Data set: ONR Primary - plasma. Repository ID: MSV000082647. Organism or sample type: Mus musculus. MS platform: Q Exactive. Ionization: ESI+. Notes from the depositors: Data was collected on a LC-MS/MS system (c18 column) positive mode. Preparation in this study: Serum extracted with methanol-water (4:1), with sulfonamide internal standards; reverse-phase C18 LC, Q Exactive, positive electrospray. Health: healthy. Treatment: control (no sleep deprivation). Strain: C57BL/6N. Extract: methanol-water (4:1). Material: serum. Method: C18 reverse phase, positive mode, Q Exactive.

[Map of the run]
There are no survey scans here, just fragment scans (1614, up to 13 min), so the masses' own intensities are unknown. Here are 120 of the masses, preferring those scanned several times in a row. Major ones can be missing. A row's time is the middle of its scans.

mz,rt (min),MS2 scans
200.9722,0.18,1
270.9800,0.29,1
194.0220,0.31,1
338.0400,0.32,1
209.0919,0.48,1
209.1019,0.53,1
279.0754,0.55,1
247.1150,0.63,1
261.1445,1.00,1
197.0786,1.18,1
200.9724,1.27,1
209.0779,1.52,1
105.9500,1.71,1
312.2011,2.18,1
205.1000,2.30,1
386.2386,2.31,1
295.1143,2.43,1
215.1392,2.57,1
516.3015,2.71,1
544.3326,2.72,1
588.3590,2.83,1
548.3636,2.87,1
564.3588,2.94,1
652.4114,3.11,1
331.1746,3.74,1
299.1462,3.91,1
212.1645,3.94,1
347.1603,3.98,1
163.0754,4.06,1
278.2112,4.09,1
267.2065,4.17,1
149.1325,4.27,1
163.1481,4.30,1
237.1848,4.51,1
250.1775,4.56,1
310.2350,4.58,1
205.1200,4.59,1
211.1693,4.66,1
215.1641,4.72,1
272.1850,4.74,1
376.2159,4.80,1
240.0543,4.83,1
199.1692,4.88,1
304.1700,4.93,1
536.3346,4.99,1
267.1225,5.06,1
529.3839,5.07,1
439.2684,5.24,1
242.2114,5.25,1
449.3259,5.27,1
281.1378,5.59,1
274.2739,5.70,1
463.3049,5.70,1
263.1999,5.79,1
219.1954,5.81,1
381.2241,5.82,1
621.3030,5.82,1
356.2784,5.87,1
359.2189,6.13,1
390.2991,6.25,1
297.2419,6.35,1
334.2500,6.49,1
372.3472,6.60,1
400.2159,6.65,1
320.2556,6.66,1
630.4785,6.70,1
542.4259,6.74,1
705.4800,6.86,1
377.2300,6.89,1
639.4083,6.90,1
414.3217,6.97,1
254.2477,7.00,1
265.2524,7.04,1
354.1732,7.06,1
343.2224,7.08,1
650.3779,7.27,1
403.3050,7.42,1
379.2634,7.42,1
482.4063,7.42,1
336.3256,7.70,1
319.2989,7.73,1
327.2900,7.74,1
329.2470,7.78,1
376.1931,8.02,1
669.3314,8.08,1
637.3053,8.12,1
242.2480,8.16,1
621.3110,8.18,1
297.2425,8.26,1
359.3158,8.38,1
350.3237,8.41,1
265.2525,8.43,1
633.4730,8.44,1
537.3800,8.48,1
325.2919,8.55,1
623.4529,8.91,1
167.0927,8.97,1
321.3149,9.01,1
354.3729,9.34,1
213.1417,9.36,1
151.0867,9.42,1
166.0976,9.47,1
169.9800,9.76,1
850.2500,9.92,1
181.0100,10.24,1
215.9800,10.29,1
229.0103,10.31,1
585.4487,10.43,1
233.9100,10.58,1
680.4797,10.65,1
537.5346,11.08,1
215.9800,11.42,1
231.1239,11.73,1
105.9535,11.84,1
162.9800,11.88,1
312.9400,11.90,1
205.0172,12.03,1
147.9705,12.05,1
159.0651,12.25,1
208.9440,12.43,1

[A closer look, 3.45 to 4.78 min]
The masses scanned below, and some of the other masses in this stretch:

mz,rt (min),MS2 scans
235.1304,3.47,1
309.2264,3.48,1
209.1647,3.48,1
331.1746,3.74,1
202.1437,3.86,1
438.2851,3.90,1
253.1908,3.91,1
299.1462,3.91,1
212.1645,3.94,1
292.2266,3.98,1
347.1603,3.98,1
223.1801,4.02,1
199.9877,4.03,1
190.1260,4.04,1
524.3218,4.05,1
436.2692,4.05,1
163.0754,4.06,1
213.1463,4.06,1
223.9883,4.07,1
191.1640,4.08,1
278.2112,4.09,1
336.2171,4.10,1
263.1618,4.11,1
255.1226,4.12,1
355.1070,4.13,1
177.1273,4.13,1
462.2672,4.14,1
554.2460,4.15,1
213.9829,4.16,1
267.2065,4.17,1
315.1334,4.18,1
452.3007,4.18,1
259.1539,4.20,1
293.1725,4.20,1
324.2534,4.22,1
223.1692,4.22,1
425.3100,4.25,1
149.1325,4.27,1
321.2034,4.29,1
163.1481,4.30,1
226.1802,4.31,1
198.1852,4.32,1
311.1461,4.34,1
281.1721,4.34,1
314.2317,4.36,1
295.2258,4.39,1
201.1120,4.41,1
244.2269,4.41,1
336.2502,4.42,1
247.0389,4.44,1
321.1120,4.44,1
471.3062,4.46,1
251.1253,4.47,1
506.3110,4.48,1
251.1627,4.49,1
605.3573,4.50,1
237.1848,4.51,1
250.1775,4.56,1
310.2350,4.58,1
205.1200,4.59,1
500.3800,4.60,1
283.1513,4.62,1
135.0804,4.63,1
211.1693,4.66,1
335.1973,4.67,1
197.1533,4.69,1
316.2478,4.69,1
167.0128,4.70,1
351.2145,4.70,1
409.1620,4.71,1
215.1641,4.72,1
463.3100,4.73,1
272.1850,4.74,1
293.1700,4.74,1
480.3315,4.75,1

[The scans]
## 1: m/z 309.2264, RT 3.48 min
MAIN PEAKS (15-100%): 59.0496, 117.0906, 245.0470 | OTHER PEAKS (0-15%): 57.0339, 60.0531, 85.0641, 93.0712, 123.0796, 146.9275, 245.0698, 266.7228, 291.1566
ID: Likely formula C15H32O6 ([M+H]+, ion C15H33O6+). Estimated probability 0.97. Class: Organooxygen compounds.
Peak formulas, by exact mass:
117.0906 = C6H13O2+
59.0496 = C3H7O+
57.0339 = C3H5O+
Chance of each structure for C15H32O6 [M+H]+:
PPG (5), CC(O)COC(C)COC(C)COC(C)COC(C)CO: 0.28
CC(O)COCC(C)OC(C)COCC(C)OC(C)CO: 0.08
CC(O)COC(C)COCC(C)OCC(C)OCC(C)O: 0.04
OCCCOCCCOCCCOCCCOCCCO: 0.03
something else: 0.57

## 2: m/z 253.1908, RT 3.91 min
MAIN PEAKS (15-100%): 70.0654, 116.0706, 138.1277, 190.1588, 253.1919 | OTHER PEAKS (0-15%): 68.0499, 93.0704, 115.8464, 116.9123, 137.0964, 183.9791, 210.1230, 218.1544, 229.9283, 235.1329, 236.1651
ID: Best ion formula, uncertain: C14H25N2O2+. Estimated probability 0.74.
Peak formulas, by exact mass:
253.1919 = C14H25N2O2+ (precursor)
218.1544 = C14H20NO+ (loss of H2O + NH3)
190.1588 = C13H20N+ (loss of CH5NO2)
138.1277 = C9H16N+
116.0706 = C5H10NO2+
70.0654 = C4H8N+
68.0499 = C4H6N+

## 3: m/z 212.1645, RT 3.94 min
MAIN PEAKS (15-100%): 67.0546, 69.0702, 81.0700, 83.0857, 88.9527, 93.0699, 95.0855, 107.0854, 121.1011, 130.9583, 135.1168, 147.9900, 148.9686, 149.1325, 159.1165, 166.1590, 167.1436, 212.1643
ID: Composition C12H22NO2+; not identified further. Estimated probability 1.00.
Peak formulas, by exact mass:
212.1643 = C12H22NO2+ (precursor)
167.1436 = C11H19O+ (loss of CH3NO)
166.1590 = C11H20N+ (loss of CH2O2)
159.1165 = C12H15+ (loss of 2 H2O + NH3)
149.1325 = C11H17+ (loss of CH5NO2)
135.1168 = C10H15+ (loss of C2H7NO2)
121.1011 = C9H13+ (loss of C3H9NO2)
107.0854 = C8H11+
95.0855 = C7H11+
93.0699 = C7H9+
83.0857 = C6H11+
81.0700 = C6H9+
69.0702 = C5H9+
67.0546 = C5H7+
Chance of each structure:
azacyclotridecane-2,13-dione, O=C1CCCCCCCCCCC(=O)N1 as [M+H]+: 0.16
12-amino-12-oxododecanoic acid, NC(=O)CCCCCCCCCCC(=O)O as [M+H-H2O]+ (in silico): 0.09
something else: 0.75

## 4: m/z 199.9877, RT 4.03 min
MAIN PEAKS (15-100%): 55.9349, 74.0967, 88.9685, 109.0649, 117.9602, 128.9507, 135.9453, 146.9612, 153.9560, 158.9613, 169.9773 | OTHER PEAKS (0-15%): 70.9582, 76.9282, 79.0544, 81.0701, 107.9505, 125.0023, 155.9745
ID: Likely inorganic or metal-containing ion. Estimated probability 0.80.

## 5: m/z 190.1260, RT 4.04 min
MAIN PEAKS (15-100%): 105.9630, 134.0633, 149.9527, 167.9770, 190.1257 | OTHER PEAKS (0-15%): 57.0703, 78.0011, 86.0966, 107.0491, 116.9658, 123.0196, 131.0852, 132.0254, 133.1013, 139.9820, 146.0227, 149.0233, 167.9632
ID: Best ion formula, uncertain: C9H20NOS+.

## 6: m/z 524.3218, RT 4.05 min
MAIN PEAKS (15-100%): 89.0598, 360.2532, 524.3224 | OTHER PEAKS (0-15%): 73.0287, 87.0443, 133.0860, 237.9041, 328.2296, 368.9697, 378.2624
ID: Best ion formula, uncertain: C28H46NO8+. Estimated probability 0.64.
Peak formulas, by exact mass:
524.3224 = C28H46NO8+ (precursor)
378.2624 = C22H36NO4+
360.2532 = C22H34NO3+
87.0443 = C4H7O2+
73.0287 = C3H5O2+

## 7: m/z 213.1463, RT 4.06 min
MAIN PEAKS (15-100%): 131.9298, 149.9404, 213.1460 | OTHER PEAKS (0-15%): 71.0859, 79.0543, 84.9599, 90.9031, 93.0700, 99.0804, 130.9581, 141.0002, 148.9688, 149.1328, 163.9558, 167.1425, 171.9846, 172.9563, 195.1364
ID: Likely inorganic or metal-containing ion. This scan alone may not settle the call. Estimated probability 0.78.

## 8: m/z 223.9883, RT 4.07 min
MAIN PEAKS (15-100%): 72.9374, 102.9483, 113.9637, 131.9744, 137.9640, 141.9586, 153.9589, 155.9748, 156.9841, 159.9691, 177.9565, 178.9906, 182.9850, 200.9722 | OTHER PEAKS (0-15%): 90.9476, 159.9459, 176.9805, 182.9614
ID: Likely inorganic or metal-containing ion. Estimated probability 0.80.

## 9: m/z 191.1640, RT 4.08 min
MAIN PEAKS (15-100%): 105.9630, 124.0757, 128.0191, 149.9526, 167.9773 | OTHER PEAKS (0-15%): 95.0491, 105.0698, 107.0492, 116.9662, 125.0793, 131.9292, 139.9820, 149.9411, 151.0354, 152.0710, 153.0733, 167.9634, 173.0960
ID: Best ion formula, uncertain: C10H23O3+. This spectrum alone may not be enough to confirm it. Much of the strong signal is not assigned to this ion.

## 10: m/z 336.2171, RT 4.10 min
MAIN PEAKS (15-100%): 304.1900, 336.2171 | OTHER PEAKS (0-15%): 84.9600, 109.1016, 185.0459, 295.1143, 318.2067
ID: Likely formula C19H29NO4 ([M+H]+, ion C19H30NO4+). Estimated probability 0.84.
Peak formulas, by exact mass:
336.2171 = C19H30NO4+ (precursor)
318.2067 = C19H28NO3+ (loss of H2O)
304.1900 = C18H26NO3+ (loss of CH4O)
109.1016 = C8H13+
Chance of each structure for C19H29NO4 [M+H]+:
CCCC(=O)C1=C(N2CCCCC2)CC(C)(C)C(C(=O)OC)C1=O: 0.10
COC1CCC2CC3C4CC5OCOC5CC4CCN3CC2C1=O: 0.06
COC1CCC2CC3N(C)CCC45C(OC1C24)C(=O)CC(C)C35O: 0.04
something else: 0.80

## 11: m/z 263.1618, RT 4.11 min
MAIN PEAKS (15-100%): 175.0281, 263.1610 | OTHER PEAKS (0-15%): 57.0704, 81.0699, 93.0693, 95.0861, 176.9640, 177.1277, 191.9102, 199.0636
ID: Best ion formula, uncertain: C14H24NaO3+. This ion alone may not settle the call.

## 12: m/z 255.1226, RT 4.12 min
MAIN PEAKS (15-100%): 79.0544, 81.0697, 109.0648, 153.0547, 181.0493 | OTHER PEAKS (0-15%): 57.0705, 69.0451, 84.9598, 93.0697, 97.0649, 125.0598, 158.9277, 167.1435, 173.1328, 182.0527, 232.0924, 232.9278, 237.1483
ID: Likely formula C13H18O5 ([M+H]+, ion C13H19O5+). Estimated probability 0.81.
Peak formulas, by exact mass:
181.0493 = C9H9O4+ (loss of C4H10O)
167.1435 = C11H19O+ (loss of C2O4)
153.0547 = C8H9O3+
125.0598 = C7H9O2+
109.0648 = C7H9O+
97.0649 = C6H9O+
81.0697 = C6H9+
79.0544 = C6H7+
57.0705 = C4H9+

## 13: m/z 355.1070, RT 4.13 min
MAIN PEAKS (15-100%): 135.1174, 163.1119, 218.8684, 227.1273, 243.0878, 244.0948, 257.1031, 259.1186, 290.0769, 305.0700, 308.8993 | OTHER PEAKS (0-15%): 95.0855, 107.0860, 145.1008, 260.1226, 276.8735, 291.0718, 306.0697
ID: Likely formula C14H18N4O5S ([M+H]+, ion C14H19N4O5S+). This scan alone may not settle the call. Estimated probability 0.90.
Peak formulas, by exact mass:
305.0700 = C13H13N4O3S+
291.0718 = C12H11N4O5+
290.0769 = C13H12N3O5+
259.1186 = C13H15N4O2+ (loss of CH4O3S)
257.1031 = C13H13N4O2+
244.0948 = C12H12N4O2+•
243.0878 = C12H11N4O2+
227.1273 = C12H19O4+
163.1119 = C11H15O+
145.1008 = C11H13+
135.1174 = C10H15+
107.0860 = C8H11+
95.0855 = C7H11+

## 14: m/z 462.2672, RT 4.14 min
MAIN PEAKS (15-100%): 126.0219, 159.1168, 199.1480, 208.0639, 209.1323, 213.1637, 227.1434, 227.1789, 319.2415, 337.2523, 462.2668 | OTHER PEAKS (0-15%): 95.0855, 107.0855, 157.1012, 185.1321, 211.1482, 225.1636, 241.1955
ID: Best ion formula, uncertain: C26H40NO4S+. Estimated probability 0.64.
Peak formulas, by exact mass:
462.2668 = C26H40NO4S+ (precursor)
337.2523 = C24H33O+
319.2415 = C24H31+
241.1955 = C18H25+
227.1789 = C17H23+
227.1434 = C16H19O+
225.1636 = C17H21+
213.1637 = C16H21+
211.1482 = C16H19+
209.1323 = C16H17+
208.0639 = C7H14NO4S+
199.1480 = C15H19+
185.1321 = C14H17+
159.1168 = C12H15+
157.1012 = C12H13+
126.0219 = C2H8NO3S+
107.0855 = C8H11+
95.0855 = C7H11+

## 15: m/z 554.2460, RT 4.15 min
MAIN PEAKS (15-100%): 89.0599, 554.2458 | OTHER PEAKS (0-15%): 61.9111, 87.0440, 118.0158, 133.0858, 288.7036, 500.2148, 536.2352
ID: Precursor loses H2O to 536.2352, 3 H2O to 500.2148. Small ions: 133.0858 C6H13O3+, 89.0599 C4H9O2+, 87.0440 C4H7O2+. Ranked ion formulas (unconfirmed): C27H37N3NaO8+ 0.23.

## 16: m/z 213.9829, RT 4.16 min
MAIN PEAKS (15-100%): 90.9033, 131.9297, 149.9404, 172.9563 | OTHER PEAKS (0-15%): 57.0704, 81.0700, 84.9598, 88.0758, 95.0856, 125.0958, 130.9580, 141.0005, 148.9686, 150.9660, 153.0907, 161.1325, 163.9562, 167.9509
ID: Likely inorganic or metal-containing ion. This scan alone may not settle the call. Estimated probability 0.78.

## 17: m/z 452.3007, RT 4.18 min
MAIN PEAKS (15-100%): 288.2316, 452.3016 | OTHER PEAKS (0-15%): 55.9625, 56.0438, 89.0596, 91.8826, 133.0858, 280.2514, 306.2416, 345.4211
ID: Best ion formula, uncertain: C25H42NO6+. This scan alone may not settle the call. Estimated probability 0.86.
Peak formulas, by exact mass:
452.3016 = C25H42NO6+ (precursor)
306.2416 = C19H32NO2+
288.2316 = C19H30NO+

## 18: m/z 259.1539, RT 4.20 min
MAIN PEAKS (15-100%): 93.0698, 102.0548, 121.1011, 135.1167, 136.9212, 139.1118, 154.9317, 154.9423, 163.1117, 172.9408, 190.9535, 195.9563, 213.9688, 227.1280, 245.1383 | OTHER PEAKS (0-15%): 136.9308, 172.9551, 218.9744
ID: Best ion formula, uncertain: C13H23O5+. This scan alone may not settle the call. Much of the strong signal is not assigned to this ion.

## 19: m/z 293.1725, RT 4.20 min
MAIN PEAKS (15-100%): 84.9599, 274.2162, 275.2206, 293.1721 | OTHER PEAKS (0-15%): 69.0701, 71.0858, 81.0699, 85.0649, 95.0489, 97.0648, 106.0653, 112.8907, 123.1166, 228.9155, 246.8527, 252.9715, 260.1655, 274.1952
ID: Best ion formula, uncertain: C15H26NaO4+. This scan alone may not settle the call.

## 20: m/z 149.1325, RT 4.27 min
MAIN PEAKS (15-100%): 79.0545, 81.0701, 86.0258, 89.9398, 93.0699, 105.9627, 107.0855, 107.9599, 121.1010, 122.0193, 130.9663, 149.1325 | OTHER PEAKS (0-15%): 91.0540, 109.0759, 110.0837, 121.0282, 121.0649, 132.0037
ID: Composition C11H17+; not identified further. This scan alone may not settle the call. Estimated probability 0.98.
Peak formulas, by exact mass:
149.1325 = C11H17+ (precursor)
121.1010 = C9H13+ (loss of C2H4)
107.0855 = C8H11+ (loss of C3H6)
93.0699 = C7H9+ (loss of C4H8)
91.0540 = C7H7+ (loss of C4H10)
81.0701 = C6H9+ (loss of C5H8)
79.0545 = C6H7+ (loss of C5H10)

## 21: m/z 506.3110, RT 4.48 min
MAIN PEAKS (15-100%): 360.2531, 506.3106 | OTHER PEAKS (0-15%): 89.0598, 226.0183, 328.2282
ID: Composition C28H44NO7+; not identified further. Estimated probability 0.98.
Peak formulas, by exact mass:
506.3106 = C28H44NO7+ (precursor)
360.2531 = C22H34NO3+
328.2282 = C21H30NO2+

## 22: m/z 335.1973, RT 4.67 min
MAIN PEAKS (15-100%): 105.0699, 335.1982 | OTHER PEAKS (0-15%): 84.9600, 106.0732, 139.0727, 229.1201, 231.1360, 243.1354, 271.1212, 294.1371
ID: Likely formula C19H22N6 ([M+H]+, ion C19H23N6+). Estimated probability 0.98.
Peak formulas, by exact mass:
335.1982 = C19H23N6+ (precursor)
243.1354 = C12H15N6+ (loss of C7H8)
105.0699 = C8H9+
Chance of each structure for C19H22N6 [M+H]+:
2-N,4-N-bis(2-phenylethyl)-1,3,5-triazine-2,4,6-triamine, Nc1nc(NCCc2ccccc2)nc(NCCc2ccccc2)n1: 0.05
Cc1ccccc1CNc1nc(N)nc(NCc2ccccc2C)n1 (in silico): 0.05
Cc1ccc(CNc2nc(N)nc(NCc3ccc(C)cc3)n2)cc1 (in silico): 0.03
something else: 0.87

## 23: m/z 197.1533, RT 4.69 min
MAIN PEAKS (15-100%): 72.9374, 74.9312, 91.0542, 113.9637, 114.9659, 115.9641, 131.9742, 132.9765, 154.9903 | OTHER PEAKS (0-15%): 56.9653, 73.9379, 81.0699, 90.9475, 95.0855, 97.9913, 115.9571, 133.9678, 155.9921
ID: Best ion formula, uncertain: C12H21O2+. Much of the strong signal is not assigned to this ion.

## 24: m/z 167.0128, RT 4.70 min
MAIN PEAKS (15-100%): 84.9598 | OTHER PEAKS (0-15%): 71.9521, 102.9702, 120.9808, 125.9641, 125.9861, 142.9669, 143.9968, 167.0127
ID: Likely inorganic or metal-containing ion. Estimated probability 0.80.

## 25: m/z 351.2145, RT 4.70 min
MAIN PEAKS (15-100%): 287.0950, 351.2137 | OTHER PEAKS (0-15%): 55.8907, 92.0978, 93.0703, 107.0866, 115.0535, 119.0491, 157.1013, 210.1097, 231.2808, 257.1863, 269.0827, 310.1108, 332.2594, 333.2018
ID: Small ions: 157.1013 C12H13+, 93.0703 C7H9+.

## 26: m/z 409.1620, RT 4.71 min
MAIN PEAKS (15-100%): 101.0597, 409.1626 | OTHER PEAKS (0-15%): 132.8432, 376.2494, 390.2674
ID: Best ion formula, uncertain: C22H26NaO6+. Estimated probability 0.64.
Peak formulas, by exact mass:
409.1626 = C22H26NaO6+ (precursor)
101.0597 = C5H9O2+

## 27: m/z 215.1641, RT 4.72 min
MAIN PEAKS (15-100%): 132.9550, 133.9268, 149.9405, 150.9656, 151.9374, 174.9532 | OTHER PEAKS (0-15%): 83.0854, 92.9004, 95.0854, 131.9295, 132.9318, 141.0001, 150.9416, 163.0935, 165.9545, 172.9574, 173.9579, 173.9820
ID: Best ion formula, uncertain: C12H23O3+. This ion alone may not settle the call. Much of the strong signal is not assigned to this ion.

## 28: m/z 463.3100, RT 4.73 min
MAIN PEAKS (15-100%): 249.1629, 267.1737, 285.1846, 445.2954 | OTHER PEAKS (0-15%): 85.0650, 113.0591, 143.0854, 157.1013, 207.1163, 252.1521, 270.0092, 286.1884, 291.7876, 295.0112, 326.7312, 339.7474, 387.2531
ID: Ranked ion formulas (unconfirmed): C25H43N4O2S+ 0.11.

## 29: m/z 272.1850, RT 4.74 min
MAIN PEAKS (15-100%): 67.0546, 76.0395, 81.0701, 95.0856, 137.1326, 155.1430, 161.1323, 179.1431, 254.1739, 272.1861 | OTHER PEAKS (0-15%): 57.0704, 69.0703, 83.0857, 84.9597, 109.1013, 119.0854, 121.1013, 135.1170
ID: Tentatively the lipid FA 12:1;O amide of glycine (C14H25NO4, [M+H]+). Estimated probability 0.65.
Peak formulas, by exact mass:
272.1861 = C14H26NO4+ (precursor)
179.1431 = C12H19O+ (loss of C2H7NO3)
161.1323 = C12H17+
155.1430 = C10H19O+
137.1326 = C10H17+
135.1170 = C10H15+
121.1013 = C9H13+
119.0854 = C9H11+
109.1013 = C8H13+
95.0856 = C7H11+
83.0857 = C6H11+
81.0701 = C6H9+
76.0395 = C2H6NO2+
69.0703 = C5H9+
67.0546 = C5H7+
57.0704 = C4H9+

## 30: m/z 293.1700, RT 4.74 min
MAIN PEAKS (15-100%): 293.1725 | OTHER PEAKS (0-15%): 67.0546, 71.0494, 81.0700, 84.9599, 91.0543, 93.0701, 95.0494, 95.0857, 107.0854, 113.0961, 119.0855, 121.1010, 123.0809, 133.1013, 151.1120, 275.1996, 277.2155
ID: Small ions: 151.1120 C10H15O+, 133.1013 C10H13+, 123.0809 C8H11O+, 121.1010 C9H13+, 119.0855 C9H11+, 113.0961 C7H13O+, 107.0854 C8H11+, 95.0857 C7H11+, 95.0494 C6H7O+, 93.0701 C7H9+, 91.0543 C7H7+, 81.0700 C6H9+, 71.0494 C4H7O+, 67.0546 C5H7+.

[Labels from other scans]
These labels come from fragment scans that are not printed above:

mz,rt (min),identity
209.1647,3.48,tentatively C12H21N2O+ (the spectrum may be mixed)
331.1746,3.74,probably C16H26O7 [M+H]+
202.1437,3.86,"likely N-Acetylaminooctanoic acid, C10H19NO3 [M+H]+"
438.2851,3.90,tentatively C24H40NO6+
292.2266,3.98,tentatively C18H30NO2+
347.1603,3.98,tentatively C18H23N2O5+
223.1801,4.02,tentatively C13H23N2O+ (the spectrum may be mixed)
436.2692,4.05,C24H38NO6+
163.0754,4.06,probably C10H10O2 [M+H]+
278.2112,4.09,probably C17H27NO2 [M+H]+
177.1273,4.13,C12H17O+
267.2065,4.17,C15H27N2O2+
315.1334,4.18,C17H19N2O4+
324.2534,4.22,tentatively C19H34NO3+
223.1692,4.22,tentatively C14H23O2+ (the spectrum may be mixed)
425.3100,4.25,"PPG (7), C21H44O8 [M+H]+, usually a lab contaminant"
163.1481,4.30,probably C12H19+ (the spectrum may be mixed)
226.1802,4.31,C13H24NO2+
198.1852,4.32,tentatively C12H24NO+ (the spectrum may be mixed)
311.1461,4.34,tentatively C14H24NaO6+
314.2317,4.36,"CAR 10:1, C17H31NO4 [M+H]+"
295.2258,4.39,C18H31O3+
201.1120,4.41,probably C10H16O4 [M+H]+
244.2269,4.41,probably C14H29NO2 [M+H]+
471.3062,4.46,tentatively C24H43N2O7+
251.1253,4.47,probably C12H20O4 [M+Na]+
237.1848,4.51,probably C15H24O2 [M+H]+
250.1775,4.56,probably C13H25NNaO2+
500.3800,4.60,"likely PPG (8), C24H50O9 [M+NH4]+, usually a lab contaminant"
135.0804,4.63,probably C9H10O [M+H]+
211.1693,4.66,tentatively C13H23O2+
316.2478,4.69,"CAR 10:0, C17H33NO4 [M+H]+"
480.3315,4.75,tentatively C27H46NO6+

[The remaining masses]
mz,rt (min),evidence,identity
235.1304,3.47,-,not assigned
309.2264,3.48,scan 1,probably C15H32O6 [M+H]+
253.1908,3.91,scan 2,tentatively C14H25N2O2+
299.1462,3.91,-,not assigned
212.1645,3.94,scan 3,C12H22NO2+
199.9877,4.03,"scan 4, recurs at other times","probably an inorganic or metal-containing ion (perhaps background, or a peak's tail)"
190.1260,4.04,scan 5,tentatively C9H20NOS+
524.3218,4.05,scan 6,tentatively C28H46NO8+
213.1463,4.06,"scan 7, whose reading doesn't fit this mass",not assigned
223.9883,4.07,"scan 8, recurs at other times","probably an inorganic or metal-containing ion (perhaps background, or a peak's tail)"
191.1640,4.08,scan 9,tentatively C10H23O3+ (the spectrum may be mixed)
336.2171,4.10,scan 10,probably C19H29NO4 [M+H]+
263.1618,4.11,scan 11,tentatively C14H24NaO3+
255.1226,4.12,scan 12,probably C13H18O5 [M+H]+
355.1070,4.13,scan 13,probably C14H18N4O5S [M+H]+
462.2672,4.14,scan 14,tentatively C26H40NO4S+
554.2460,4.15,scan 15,not assigned
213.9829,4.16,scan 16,probably an inorganic or metal-containing ion
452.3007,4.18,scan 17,tentatively C25H42NO6+
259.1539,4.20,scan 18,tentatively C13H23O5+ (the spectrum may be mixed)
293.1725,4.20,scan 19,tentatively C15H26NaO4+
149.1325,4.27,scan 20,probably C11H17+
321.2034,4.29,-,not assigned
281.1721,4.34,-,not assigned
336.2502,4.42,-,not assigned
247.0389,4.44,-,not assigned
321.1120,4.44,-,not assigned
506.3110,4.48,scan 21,C28H44NO7+
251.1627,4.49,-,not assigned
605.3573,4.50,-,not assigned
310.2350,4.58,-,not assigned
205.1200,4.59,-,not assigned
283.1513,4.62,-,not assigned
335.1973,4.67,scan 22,probably C19H22N6 [M+H]+
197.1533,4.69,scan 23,tentatively C12H21O2+ (the spectrum may be mixed)
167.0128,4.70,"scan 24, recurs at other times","probably an inorganic or metal-containing ion (perhaps background, or a peak's tail)"
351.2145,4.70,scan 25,not assigned
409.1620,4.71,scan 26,tentatively C22H26NaO6+
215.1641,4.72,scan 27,tentatively C12H23O3+ (the spectrum may be mixed)
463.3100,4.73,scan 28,not assigned
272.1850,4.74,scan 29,"tentatively FA 12:1;O amide of glycine, C14H25NO4 [M+H]+"
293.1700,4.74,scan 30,not assigned